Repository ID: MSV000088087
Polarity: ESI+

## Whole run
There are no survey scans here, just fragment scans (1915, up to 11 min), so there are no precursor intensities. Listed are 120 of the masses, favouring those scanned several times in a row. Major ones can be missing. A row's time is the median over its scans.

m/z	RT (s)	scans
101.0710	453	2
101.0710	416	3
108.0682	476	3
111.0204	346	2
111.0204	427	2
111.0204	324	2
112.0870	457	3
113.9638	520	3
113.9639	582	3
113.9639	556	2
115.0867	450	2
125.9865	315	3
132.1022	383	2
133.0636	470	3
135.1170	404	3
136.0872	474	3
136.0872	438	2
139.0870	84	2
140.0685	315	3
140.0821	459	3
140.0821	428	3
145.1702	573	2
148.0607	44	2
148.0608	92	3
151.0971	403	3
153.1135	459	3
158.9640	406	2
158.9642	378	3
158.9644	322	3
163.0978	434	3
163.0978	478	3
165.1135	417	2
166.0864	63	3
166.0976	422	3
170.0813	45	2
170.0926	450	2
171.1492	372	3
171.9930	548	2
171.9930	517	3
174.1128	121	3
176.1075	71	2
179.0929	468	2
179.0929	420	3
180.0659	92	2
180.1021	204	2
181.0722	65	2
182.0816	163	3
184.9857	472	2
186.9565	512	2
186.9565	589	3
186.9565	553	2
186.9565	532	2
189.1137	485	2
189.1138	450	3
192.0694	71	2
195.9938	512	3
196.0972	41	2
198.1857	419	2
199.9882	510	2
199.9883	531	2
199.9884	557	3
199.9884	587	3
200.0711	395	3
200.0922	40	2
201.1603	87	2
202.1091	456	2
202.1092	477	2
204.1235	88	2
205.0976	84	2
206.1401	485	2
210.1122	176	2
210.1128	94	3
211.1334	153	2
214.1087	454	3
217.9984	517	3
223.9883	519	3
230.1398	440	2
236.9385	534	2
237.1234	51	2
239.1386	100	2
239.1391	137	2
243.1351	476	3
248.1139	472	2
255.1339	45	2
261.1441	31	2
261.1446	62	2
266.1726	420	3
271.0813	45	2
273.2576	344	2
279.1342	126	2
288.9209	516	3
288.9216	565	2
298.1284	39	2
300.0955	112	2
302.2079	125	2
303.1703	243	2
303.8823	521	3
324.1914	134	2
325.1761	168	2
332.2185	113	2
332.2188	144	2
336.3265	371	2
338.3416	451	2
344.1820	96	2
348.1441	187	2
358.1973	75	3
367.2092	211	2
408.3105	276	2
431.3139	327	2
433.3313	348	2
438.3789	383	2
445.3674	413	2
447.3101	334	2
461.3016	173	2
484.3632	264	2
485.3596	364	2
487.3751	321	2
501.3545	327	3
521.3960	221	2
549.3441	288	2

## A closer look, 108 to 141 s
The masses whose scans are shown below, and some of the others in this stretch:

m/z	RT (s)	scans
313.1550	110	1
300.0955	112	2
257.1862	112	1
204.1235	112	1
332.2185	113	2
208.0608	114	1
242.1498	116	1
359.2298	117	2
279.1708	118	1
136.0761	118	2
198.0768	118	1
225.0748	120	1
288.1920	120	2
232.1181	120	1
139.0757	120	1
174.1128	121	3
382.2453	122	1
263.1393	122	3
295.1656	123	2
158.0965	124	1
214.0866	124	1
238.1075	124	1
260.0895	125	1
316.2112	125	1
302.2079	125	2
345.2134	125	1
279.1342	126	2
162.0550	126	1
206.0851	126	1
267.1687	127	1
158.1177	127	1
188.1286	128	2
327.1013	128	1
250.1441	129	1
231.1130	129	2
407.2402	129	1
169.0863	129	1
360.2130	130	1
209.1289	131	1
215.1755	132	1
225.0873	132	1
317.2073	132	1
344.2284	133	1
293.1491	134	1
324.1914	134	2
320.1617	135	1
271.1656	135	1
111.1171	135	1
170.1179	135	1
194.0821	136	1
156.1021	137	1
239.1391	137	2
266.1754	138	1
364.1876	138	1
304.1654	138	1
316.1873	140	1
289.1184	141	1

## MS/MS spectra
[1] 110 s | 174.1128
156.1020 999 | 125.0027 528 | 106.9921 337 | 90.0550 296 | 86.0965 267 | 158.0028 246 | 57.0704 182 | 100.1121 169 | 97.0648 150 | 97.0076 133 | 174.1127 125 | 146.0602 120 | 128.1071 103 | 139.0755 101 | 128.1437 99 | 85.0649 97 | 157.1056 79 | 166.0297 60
The ion is C8H16NO3+.
Peaks:
  174.1127: precursor
  156.1020: C8H14NO2+ (H2O lost)
  139.0755: C8H11O2+ (H2O + NH3 lost)
  128.1071: C7H14NO+ (CH2O2 lost)
  100.1121: C6H14N+ (C2H2O3 lost)
  97.0648: C6H9O+ (C2H7NO2 lost)
  90.0550: C3H8NO2+ (C5H8O lost)
  86.0965: C5H12N+ (C3H4O3 lost)
  85.0649: C5H9O+ (C3H7NO2 lost)
  57.0704: C4H9+ (C4H7NO3 lost)

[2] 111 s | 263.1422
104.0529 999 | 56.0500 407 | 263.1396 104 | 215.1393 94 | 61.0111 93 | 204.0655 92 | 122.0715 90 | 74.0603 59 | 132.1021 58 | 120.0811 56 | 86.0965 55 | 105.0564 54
Ion C11H23N2O3S+, likely [M+H]+ of C11H22N2O3S; structure open.
Peaks:
  263.1396: precursor
  215.1393: C10H19N2O3+ (CH4S lost)
  132.1021: C6H14NO2+ (C5H9NOS lost)
  120.0811: C8H10N+
  104.0529: C4H10NS+ (C7H13NO3 lost)
  86.0965: C5H12N+ (C6H11NO3S lost)
  74.0603: C3H8NO+ (C8H15NO2S lost)
  61.0111: C2H5S+
  56.0500: C3H6N+

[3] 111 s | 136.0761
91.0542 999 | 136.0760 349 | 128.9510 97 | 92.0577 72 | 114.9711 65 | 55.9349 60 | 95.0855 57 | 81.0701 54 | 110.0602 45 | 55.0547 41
The ion is C8H10NO+. Class: Benzene and substituted derivatives.
Peaks:
  136.0760: precursor
  110.0602: C6H8NO+ (C2H2 lost)
  91.0542: C7H7+ (CH3NO lost)
  81.0701: C6H9+ (C2HNO lost)
  55.0547: C4H7+ (C4H3NO lost)

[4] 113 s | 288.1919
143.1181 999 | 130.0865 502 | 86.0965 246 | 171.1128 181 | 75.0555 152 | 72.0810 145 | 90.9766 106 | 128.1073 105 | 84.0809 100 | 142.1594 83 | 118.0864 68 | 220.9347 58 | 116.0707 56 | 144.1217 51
Ion C13H26N3O4+, likely [M+H]+ of C13H25N3O4; structure open.
Ranked candidates for C13H25N3O4 [M+H]+:
  Gly-Ile-Val, CCC(C)C(NC(=O)CN)C(=O)NC(C(=O)O)C(C)C: 0.21
  Gly-Leu-Val, CC(C)CC(NC(=O)CN)C(=O)NC(C(=O)O)C(C)C: 0.10
  not listed: 0.69
Peaks:
  171.1128: C8H15N2O2+ (C5H11NO2 lost)
  143.1181: C7H15N2O+ (C6H11NO3 lost)
  142.1594: C9H20N+ (C4H6N2O4 lost)
  130.0865: C6H12NO2+ (C7H14N2O2 lost)
  128.1073: C7H14NO+ (C6H12N2O3 lost)
  118.0864: C5H12NO2+ (C8H14N2O2 lost)
  116.0707: C5H10NO2+ (C8H16N2O2 lost)
  86.0965: C5H12N+
  84.0809: C5H10N+
  75.0555: C2H7N2O+
  72.0810: C4H10N+

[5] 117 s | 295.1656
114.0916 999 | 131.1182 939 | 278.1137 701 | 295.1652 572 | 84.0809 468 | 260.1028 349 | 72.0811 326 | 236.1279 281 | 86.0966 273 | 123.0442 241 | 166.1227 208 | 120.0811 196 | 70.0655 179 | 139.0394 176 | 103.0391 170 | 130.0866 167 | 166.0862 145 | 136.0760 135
Ion C15H23N2O4+, likely [M+H]+ of C15H22N2O4; structure open.
Ranked candidates for C15H22N2O4 [M+H]+:
  CC(=O)NCCCCNC(=O)CCc1ccc(O)c(O)c1 (in silico): 0.14
  2-(6-aminohexanoylamino)-3-(4-hydroxyphenyl)propanoic acid, NCCCCCC(=O)NC(Cc1ccc(O)cc1)C(=O)O: 0.04
  not listed: 0.82
Peaks:
  295.1652: precursor
  236.1279: C13H18NO3+ (C2H5NO lost)
  166.1227: C10H16NO+ (C5H7NO3 lost)
  166.0862: C9H12NO2+ (C6H11NO2 lost)
  139.0394: C7H7O3+ (C8H16N2O lost)
  136.0760: C8H10NO+ (C7H13NO3 lost)
  131.1182: C6H15N2O+ (C9H8O3 lost)
  130.0866: C6H12NO2+ (C9H11NO2 lost)
  123.0442: C7H7O2+ (C8H16N2O2 lost)
  120.0811: C8H10N+ (C7H13NO4 lost)
  114.0916: C6H12NO+ (C9H11NO3 lost)
  103.0391: C4H7O3+ (C11H16N2O lost)
  86.0966: C5H12N+
  84.0809: C5H10N+
  72.0811: C4H10N+
  70.0655: C4H8N+

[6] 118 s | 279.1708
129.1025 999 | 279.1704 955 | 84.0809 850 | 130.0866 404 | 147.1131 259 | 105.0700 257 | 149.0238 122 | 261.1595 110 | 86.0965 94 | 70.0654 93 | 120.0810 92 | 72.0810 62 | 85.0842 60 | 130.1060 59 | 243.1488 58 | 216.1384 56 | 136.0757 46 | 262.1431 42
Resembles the [M+H]+ spectrum of a known compound (NCCCCC(NC(=O)Cc1ccccc1)C(=O)O, m/z 265.1547); the precursor differs by +CH2. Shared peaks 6, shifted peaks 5. Ion C15H23N2O3+, neutral C15H22N2O3. Suggests one more CH2 (methylated form or homolog). The scaffold is a hypothesis.
Peaks:
  279.1704: precursor
  262.1431: C15H20NO3+ (NH3 lost)
  261.1595: C15H21N2O2+ (H2O lost)
  243.1488: C15H19N2O+ (2 H2O lost)
  216.1384: C14H18NO+ (CH5NO2 lost)
  147.1131: C6H15N2O2+ (C9H8O lost)
  136.0757: C8H10NO+ (C7H13NO2 lost)
  130.0866: C6H12NO2+ (C9H11NO lost)
  129.1025: C6H13N2O+ (C9H10O2 lost)
  105.0700: C8H9+ (C7H14N2O3 lost)
  84.0809: C5H10N+ (C10H13NO3 lost)
  70.0654: C4H8N+

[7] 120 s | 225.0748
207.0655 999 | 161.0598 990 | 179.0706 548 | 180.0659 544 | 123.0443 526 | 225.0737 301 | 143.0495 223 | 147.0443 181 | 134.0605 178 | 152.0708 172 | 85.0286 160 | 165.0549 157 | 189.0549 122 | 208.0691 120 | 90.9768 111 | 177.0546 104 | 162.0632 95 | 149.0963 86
Ion C11H13O5+, likely [M+H]+ of C11H12O5; structure open.
Ranked candidates for C11H12O5 [M+H]+:
  5-(3,4-dihydroxyphenyl)-4-oxopentanoic acid, O=C(O)CCC(=O)Cc1ccc(O)c(O)c1: 0.19
  not listed: 0.81
Peaks:
  225.0737: precursor
  207.0655: C11H11O4+ (H2O lost)
  189.0549: C11H9O3+ (2 H2O lost)
  179.0706: C10H11O3+ (CH2O2 lost)
  177.0546: C10H9O3+ (CH4O2 lost)
  165.0549: C9H9O3+ (C2H4O2 lost)
  161.0598: C10H9O2+ (CH2O2 + H2O lost)
  147.0443: C9H7O2+ (C2H6O3 lost)
  143.0495: C10H7O+
  123.0443: C7H7O2+ (C4H6O3 lost)
  85.0286: C4H5O2+ (C7H8O3 lost)

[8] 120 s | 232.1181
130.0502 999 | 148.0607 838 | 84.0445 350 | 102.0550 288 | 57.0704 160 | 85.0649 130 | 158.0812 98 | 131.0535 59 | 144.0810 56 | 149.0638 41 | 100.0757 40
Ion C10H18NO5+, likely [M+H]+ of C10H17NO5; structure open. Class: Carboxylic acids and derivatives.
Ranked candidates for C10H17NO5 [M+H]+:
  CC(C)CC(=O)NC(CCC(=O)O)C(=O)O: 0.32
  Glu-C5:0, CCCCC(=O)NC(CCC(=O)O)C(=O)O (in silico): 0.03
  not listed: 0.65
Peaks:
  158.0812: C7H12NO3+ (C3H6O2 lost)
  148.0607: C5H10NO4+ (C5H8O lost)
  130.0502: C5H8NO3+ (C5H10O2 lost)
  102.0550: C4H8NO2+ (C6H10O3 lost)
  100.0757: C5H10NO+ (C5H8O4 lost)
  85.0649: C5H9O+ (C5H9NO4 lost)
  84.0445: C4H6NO+ (C6H12O4 lost)
  57.0704: C4H9+ (C6H9NO5 lost)

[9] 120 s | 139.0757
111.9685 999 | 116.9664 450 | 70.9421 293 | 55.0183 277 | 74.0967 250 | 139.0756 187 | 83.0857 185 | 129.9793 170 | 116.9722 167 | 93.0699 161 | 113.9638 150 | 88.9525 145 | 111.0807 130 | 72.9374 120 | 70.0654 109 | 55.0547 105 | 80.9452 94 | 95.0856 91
Losses from the precursor: CO to 111.0807, CH2O2 to 93.0699. Small ions: 111.0807 C7H11O+, 95.0856 C7H11+, 93.0699 C7H9+, 83.0857 C6H11+, 74.0967 C4H12N+, 70.0654 C4H8N+, 55.0547 C4H7+, 55.0183 C3H3O+.

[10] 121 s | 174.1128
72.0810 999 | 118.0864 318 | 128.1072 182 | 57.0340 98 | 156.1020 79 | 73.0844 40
Ion C8H16NO3+, likely [M+H]+ of C8H15NO3; structure open.
Ranked candidates for C8H15NO3 [M+H]+:
  3-methyl-2-(propanoylamino)butanoic acid, CCC(=O)NC(C(=O)O)C(C)C: 0.31
  2-(propanoylamino)pentanoic acid, CCCC(NC(=O)CC)C(=O)O: 0.08
  not listed: 0.61
Peaks:
  156.1020: C8H14NO2+ (H2O lost)
  128.1072: C7H14NO+ (CH2O2 lost)
  118.0864: C5H12NO2+ (C3H4O lost)
  72.0810: C4H10N+ (C4H6O3 lost)
  57.0340: C3H5O+ (C5H11NO2 lost)

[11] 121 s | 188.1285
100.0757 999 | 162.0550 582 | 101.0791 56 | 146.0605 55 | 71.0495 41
The ion is C9H18NO3+.
Peaks:
  100.0757: C5H10NO+ (C4H8O2 lost)
  71.0495: C4H7O+ (C5H11NO2 lost)

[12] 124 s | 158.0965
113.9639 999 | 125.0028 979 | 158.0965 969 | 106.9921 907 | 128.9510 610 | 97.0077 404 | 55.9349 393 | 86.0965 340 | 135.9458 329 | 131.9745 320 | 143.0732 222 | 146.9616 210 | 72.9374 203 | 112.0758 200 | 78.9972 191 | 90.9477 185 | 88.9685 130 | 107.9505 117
The ion is C11H12N+. Possibly formed in the source. Some main peaks are unassigned, so the spectrum may be mixed.

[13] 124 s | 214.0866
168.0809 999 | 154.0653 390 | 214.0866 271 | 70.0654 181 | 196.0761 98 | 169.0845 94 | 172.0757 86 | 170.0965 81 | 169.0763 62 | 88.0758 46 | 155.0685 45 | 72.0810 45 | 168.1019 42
The ion is C13H12NO2+.
Peaks:
  214.0866: precursor
  196.0761: C13H10NO+ (H2O lost)
  172.0757: C11H10NO+ (C2H2O lost)
  170.0965: C12H12N+ (CO2 lost)
  168.0809: C12H10N+ (CH2O2 lost)
  154.0653: C11H8N+ (C2H4O2 lost)

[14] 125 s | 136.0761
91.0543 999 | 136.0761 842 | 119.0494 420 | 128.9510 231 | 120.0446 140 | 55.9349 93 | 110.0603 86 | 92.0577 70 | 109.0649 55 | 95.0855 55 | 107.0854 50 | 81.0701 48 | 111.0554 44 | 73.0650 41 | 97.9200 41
The ion is C8H10NO+. Possibly formed in the source.
Peaks:
  136.0761: precursor
  120.0446: C7H6NO+ (CH4 lost)
  119.0494: C8H7O+ (NH3 lost)
  110.0603: C6H8NO+ (C2H2 lost)
  109.0649: C7H9O+ (HCN lost)
  91.0543: C7H7+ (CH3NO lost)
  81.0701: C6H9+ (C2HNO lost)

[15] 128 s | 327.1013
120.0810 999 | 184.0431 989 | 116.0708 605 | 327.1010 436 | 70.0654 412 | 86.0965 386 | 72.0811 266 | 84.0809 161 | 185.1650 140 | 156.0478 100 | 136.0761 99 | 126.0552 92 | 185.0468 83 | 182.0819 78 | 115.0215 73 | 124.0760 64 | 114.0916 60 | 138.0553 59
Tentative formulas, best first: C14H19N2O5S+, score 0.83. If right, neutral C14H18N2O5S, [M+H]+. If C14H19N2O5S+: assigned ions: 184.0431 C8H10NO2S+, 182.0819 C9H12NO3+, 156.0478 C7H10NOS+, 138.0553 C7H8NO2+, 136.0761 C8H10NO+, 126.0552 C6H8NO2+, 124.0760 C7H10NO+, 120.0810 C8H10N+, 116.0708 C5H10NO2+, 115.0215 C5H7OS+, 114.0916 C6H12NO+, 86.0965 C5H12N+, 84.0809 C5H10N+, 72.0811 C4H10N+, 70.0654 C4H8N+.

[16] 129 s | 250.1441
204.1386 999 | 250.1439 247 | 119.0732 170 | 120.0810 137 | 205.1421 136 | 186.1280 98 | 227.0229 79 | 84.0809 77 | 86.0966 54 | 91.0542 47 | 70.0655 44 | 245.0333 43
The ion is C14H20NO3+.
Peaks:
  250.1439: precursor
  204.1386: C13H18NO+ (CH2O2 lost)
  186.1280: C13H16N+ (CH2O2 + H2O lost)
  120.0810: C8H10N+ (C6H10O3 lost)
  119.0732: C8H9N+•
  91.0542: C7H7+ (C7H13NO3 lost)
  86.0966: C5H12N+ (C9H8O3 lost)
  84.0809: C5H10N+ (C9H10O3 lost)
  70.0655: C4H8N+ (C10H12O3 lost)

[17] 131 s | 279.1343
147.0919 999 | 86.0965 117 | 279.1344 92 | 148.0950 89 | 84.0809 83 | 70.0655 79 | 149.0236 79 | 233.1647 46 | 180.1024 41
[M+H]+ of C14H18N2O4, probably alpha-ribazole, Cc1cc2ncn(C3OC(CO)C(O)C3O)c2cc1C.
Ranked candidates for C14H18N2O4 [M+H]+:
  alpha-ribazole, Cc1cc2ncn(C3OC(CO)C(O)C3O)c2cc1C: 0.76
  not listed: 0.24
Peaks:
  279.1344: precursor
  180.1024: C10H14NO2+ (C4H5NO2 lost)
  149.0236: C8H5O3+ (C6H14N2O lost)
  147.0919: C9H11N2+ (C5H8O4 lost)
  86.0965: C5H12N+ (C9H7NO4 lost)
  84.0809: C5H10N+ (C9H9NO4 lost)
  70.0655: C4H8N+

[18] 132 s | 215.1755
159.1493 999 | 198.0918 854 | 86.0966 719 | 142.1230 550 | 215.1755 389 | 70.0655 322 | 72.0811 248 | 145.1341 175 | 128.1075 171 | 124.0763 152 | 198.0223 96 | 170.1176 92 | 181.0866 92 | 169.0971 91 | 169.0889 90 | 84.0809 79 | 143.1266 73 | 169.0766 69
Ion C11H23N2O2+, likely [M+H]+ of C11H22N2O2; structure open.
Ranked candidates for C11H22N2O2 [M+H]+:
  N-[5-(propanoylamino)pentyl]propanamide, CCC(=O)NCCCCCNC(=O)CC: 0.48
  not listed: 0.52
Peaks:
  215.1755: precursor
  170.1176: C9H16NO2+ (C2H7N lost)
  159.1493: C8H19N2O+ (C3H4O lost)
  145.1341: C7H17N2O+ (C4H6O lost)
  142.1230: C8H16NO+ (C3H7NO lost)
  128.1075: C7H14NO+ (C4H9NO lost)
  86.0966: C5H12N+ (C6H11NO2 lost)
  84.0809: C5H10N+ (C6H13NO2 lost)
  72.0811: C4H10N+ (C7H13NO2 lost)
  70.0655: C4H8N+ (C7H15NO2 lost)

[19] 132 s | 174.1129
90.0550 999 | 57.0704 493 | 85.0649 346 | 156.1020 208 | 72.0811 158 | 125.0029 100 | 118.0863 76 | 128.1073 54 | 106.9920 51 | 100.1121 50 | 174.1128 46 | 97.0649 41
Ion C8H16NO3+, likely [M+H]+ of C8H15NO3; structure open.
Ranked candidates for C8H15NO3 [M+H]+:
  isovalerylalanine, CC(C)CC(=O)NC(C)C(=O)O: 0.12
  2-(pentanoylamino)propanoic acid, CCCCC(=O)NC(C)C(=O)O (in silico): 0.03
  not listed: 0.85
Peaks:
  174.1128: precursor
  156.1020: C8H14NO2+ (H2O lost)
  128.1073: C7H14NO+ (CH2O2 lost)
  118.0863: C5H12NO2+ (C3H4O lost)
  100.1121: C6H14N+ (C2H2O3 lost)
  97.0649: C6H9O+ (C2H7NO2 lost)
  90.0550: C3H8NO2+ (C5H8O lost)
  85.0649: C5H9O+ (C3H7NO2 lost)
  72.0811: C4H10N+ (C4H6O3 lost)
  57.0704: C4H9+ (C4H7NO3 lost)

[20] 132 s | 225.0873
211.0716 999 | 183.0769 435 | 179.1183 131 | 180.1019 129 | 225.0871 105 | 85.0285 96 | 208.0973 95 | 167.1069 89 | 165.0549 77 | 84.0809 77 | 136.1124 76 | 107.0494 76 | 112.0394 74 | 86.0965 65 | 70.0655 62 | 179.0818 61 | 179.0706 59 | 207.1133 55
Ion C10H13N2O4+, likely [M+H]+ of C10H12N2O4; structure open.
Peaks:
  225.0871: precursor
  211.0716: C9H11N2O4+ (CH2 lost)
  183.0769: C8H11N2O3+ (C2H2O lost)
  179.0818: C9H11N2O2+ (CH2O2 lost)
  165.0549: C9H9O3+ (CH4N2O lost)
  112.0394: C5H6NO2+ (C5H7NO2 lost)
  107.0494: C7H7O+ (C3H6N2O3 lost)
  85.0285: C4H5O2+ (C6H8N2O2 lost)
  84.0809: C5H10N+ (C5H3NO4 lost)
  70.0655: C4H8N+ (C6H5NO4 lost)

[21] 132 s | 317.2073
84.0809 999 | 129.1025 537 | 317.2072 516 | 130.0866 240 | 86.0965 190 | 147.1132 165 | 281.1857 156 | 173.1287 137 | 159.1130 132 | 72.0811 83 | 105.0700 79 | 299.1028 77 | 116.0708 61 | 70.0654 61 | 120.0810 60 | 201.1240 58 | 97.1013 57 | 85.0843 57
Ion C15H29N2O5+, likely [M+H]+ of C15H28N2O5; structure open.
Ranked candidates for C15H28N2O5 [M+H]+:
  9-[[(1S)-5-amino-1-carboxypentyl]amino]-9-oxononanoic acid, NCCCCC(NC(=O)CCCCCCCC(=O)O)C(=O)O (in silico): 0.15
  9-[[(5S)-5-amino-5-carboxypentyl]amino]-9-oxononanoic acid, NC(CCCCNC(=O)CCCCCCCC(=O)O)C(=O)O: 0.07
  not listed: 0.78
Peaks:
  317.2072: precursor
  281.1857: C15H25N2O3+ (2 H2O lost)
  201.1240: C9H17N2O3+ (C6H12O2 lost)
  173.1287: C8H17N2O2+ (C7H12O3 lost)
  159.1130: C7H15N2O2+ (C8H14O3 lost)
  147.1132: C6H15N2O2+ (C9H14O3 lost)
  130.0866: C6H12NO2+ (C9H17NO3 lost)
  129.1025: C6H13N2O+ (C9H16O4 lost)
  120.0810: C8H10N+
  116.0708: C5H10NO2+
  105.0700: C8H9+
  97.1013: C7H13+
  86.0965: C5H12N+
  84.0809: C5H10N+
  72.0811: C4H10N+
  70.0654: C4H8N+

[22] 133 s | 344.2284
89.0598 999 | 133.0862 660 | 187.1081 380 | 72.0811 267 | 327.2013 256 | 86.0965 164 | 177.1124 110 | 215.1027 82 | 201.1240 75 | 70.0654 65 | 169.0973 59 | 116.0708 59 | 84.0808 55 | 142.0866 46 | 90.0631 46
The ion is C14H34NO8+. Class: Organooxygen compounds.
Peaks:
  327.2013: C14H31O8+ (NH3 lost)
  177.1124: C8H17O4+
  133.0862: C6H13O3+
  89.0598: C4H9O2+

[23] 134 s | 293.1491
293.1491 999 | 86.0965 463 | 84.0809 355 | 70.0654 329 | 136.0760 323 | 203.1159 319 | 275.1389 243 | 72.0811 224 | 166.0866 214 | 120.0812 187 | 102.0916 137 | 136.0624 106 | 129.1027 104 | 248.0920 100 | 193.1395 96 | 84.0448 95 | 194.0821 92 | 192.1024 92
Formula C15H20N2O4 ([M+H]+), rings plus double bonds: 7. No structure assigned.
Peaks:
  293.1491: precursor
  275.1389: C15H19N2O3+ (H2O lost)
  248.0920: C13H14NO4+ (C2H7N lost)
  194.0821: C10H12NO3+ (C5H9NO lost)
  192.1024: C11H14NO2+ (C4H7NO2 lost)
  166.0866: C9H12NO2+ (C6H9NO2 lost)
  136.0760: C8H10NO+ (C7H11NO3 lost)
  136.0624: C7H8N2O+•
  129.1027: C6H13N2O+ (C9H8O3 lost)
  120.0812: C8H10N+ (C7H11NO4 lost)
  102.0916: C5H12NO+ (C10H9NO3 lost)
  86.0965: C5H12N+
  84.0809: C5H10N+
  84.0448: C4H6NO+
  72.0811: C4H10N+
  70.0654: C4H8N+

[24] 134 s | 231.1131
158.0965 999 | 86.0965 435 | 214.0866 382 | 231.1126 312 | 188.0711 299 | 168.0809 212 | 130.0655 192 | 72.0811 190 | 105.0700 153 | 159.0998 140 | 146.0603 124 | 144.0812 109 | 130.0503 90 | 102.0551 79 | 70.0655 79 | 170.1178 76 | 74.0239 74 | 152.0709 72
Level 3: C13H14N2O2 | [M+H]+ | Tetrahydroharman-3-carboxylic acid or isomer | c1ccc2c3c([nH]c2c1)C(C)NC(C(=O)O)C3.
Peaks:
  231.1126: precursor
  214.0866: C13H12NO2+ (NH3 lost)
  188.0711: C11H10NO2+ (C2H5N lost)
  168.0809: C12H10N+ (CH5NO2 lost)
  158.0965: C11H12N+ (C2H3NO2 lost)
  146.0603: C9H8NO+ (C4H7NO lost)
  144.0812: C10H10N+ (C3H5NO2 lost)
  130.0655: C9H8N+ (C4H7NO2 lost)
  102.0551: C4H8NO2+ (C9H7N lost)
  74.0239: C2H4NO2+ (C11H11N lost)

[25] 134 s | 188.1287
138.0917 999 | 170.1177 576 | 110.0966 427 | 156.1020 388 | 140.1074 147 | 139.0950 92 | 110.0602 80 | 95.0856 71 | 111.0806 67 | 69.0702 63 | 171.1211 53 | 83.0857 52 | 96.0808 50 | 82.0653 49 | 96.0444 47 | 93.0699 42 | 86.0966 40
Ion C9H18NO3+, likely [M+H]+ of C9H17NO3; structure open.
Peaks:
  170.1177: C9H16NO2+ (H2O lost)
  156.1020: C8H14NO2+ (CH4O lost)
  140.1074: C8H14NO+ (CH4O2 lost)
  138.0917: C8H12NO+
  111.0806: C7H11O+ (C2H7NO2 lost)
  110.0966: C7H12N+ (C2H6O3 lost)
  110.0602: C6H8NO+
  96.0808: C6H10N+ (C3H8O3 lost)
  96.0444: C5H6NO+
  95.0856: C7H11+ (C2H7NO3 lost)
  93.0699: C7H9+
  86.0966: C5H12N+ (C4H6O3 lost)
  83.0857: C6H11+ (C3H7NO3 lost)
  82.0653: C5H8N+ (C4H10O3 lost)
  69.0702: C5H9+ (C4H9NO3 lost)

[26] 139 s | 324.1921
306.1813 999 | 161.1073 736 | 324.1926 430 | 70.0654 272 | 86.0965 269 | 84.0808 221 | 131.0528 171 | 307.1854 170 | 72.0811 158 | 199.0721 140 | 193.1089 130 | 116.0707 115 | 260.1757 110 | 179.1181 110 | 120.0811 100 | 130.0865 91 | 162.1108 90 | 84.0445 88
Ion C16H26N3O4+, likely [M+H]+ of C16H25N3O4; structure open. A better scan would help confirm this.
Peaks:
  324.1926: precursor
  306.1813: C16H24N3O3+ (H2O lost)
  260.1757: C15H22N3O+ (CH2O2 + H2O lost)
  199.0721: C8H11N2O4+ (C8H15N lost)
  179.1181: C10H15N2O+ (C6H11NO3 lost)
  161.1073: C10H13N2+ (C6H13NO4 lost)
  130.0865: C6H12NO2+ (C10H14N2O2 lost)
  120.0811: C8H10N+
  116.0707: C5H10NO2+
  86.0965: C5H12N+
  84.0808: C5H10N+
  84.0445: C4H6NO+
  72.0811: C4H10N+
  70.0654: C4H8N+

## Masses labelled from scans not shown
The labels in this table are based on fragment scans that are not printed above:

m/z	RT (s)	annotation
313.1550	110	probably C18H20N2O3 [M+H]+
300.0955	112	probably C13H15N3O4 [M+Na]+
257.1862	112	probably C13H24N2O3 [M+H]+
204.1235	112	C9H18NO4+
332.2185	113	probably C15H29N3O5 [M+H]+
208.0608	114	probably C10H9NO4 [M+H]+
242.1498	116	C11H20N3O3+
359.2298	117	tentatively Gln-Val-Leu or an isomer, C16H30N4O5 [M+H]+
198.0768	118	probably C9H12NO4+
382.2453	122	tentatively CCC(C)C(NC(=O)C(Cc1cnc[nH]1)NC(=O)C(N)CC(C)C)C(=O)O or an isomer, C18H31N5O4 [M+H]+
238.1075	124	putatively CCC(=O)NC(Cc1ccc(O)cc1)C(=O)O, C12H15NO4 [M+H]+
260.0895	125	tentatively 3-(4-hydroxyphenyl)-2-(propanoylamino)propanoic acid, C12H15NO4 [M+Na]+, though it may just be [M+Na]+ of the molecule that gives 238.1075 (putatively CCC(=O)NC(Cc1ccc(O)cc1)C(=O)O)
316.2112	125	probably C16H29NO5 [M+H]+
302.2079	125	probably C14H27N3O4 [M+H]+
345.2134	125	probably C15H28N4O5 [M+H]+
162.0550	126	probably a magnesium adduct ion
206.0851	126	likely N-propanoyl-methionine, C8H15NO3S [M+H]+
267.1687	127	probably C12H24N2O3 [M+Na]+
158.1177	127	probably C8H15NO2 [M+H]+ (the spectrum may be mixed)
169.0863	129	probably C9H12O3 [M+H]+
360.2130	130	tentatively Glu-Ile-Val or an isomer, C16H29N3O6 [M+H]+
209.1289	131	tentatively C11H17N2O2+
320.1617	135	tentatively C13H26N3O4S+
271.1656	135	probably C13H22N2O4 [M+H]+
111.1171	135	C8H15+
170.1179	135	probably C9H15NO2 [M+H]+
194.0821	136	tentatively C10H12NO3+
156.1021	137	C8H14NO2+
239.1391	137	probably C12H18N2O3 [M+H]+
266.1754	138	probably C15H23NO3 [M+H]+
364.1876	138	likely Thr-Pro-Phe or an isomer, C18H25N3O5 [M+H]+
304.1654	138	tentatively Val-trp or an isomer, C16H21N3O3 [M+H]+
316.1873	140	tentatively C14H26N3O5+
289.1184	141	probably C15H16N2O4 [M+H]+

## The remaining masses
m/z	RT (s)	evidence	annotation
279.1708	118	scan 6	probably C15H22N2O3 [M+H]+
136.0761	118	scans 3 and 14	C8H10NO+
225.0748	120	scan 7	probably C11H12O5 [M+H]+
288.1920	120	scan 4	probably C13H25N3O4 [M+H]+
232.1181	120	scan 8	probably C10H17NO5 [M+H]+
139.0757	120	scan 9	not assigned
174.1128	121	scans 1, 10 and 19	probably C8H15NO3 [M+H]+
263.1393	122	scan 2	probably C11H22N2O3S [M+H]+
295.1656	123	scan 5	probably C15H22N2O4 [M+H]+
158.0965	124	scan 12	probably C11H12N+ (the spectrum may be mixed)
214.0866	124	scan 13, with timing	probably [M+H-NH3]+ of the molecule that gives 231.1130 (tentatively Tetrahydroharman-3-carboxylic acid or an isomer)
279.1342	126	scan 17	likely alpha-ribazole, C14H18N2O4 [M+H]+
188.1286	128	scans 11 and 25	probably C9H17NO3 [M+H]+
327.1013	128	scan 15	not assigned
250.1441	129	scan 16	C14H20NO3+
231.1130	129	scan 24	tentatively Tetrahydroharman-3-carboxylic acid or an isomer, C13H14N2O2 [M+H]+
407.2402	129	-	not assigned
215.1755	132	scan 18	probably C11H22N2O2 [M+H]+
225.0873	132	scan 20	probably C10H12N2O4 [M+H]+
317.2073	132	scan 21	probably C15H28N2O5 [M+H]+
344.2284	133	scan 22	C14H34NO8+
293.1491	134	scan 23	probably C15H20N2O4 [M+H]+
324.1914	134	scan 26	probably C16H25N3O4 [M+H]+

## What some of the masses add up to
- At 129 s, 2 masses probably come from one molecule, tentatively Tetrahydroharman-3-carboxylic acid or an isomer (C13H14N2O2): 231.1130 [M+H]+ and 214.0866 [M+H-NH3]+.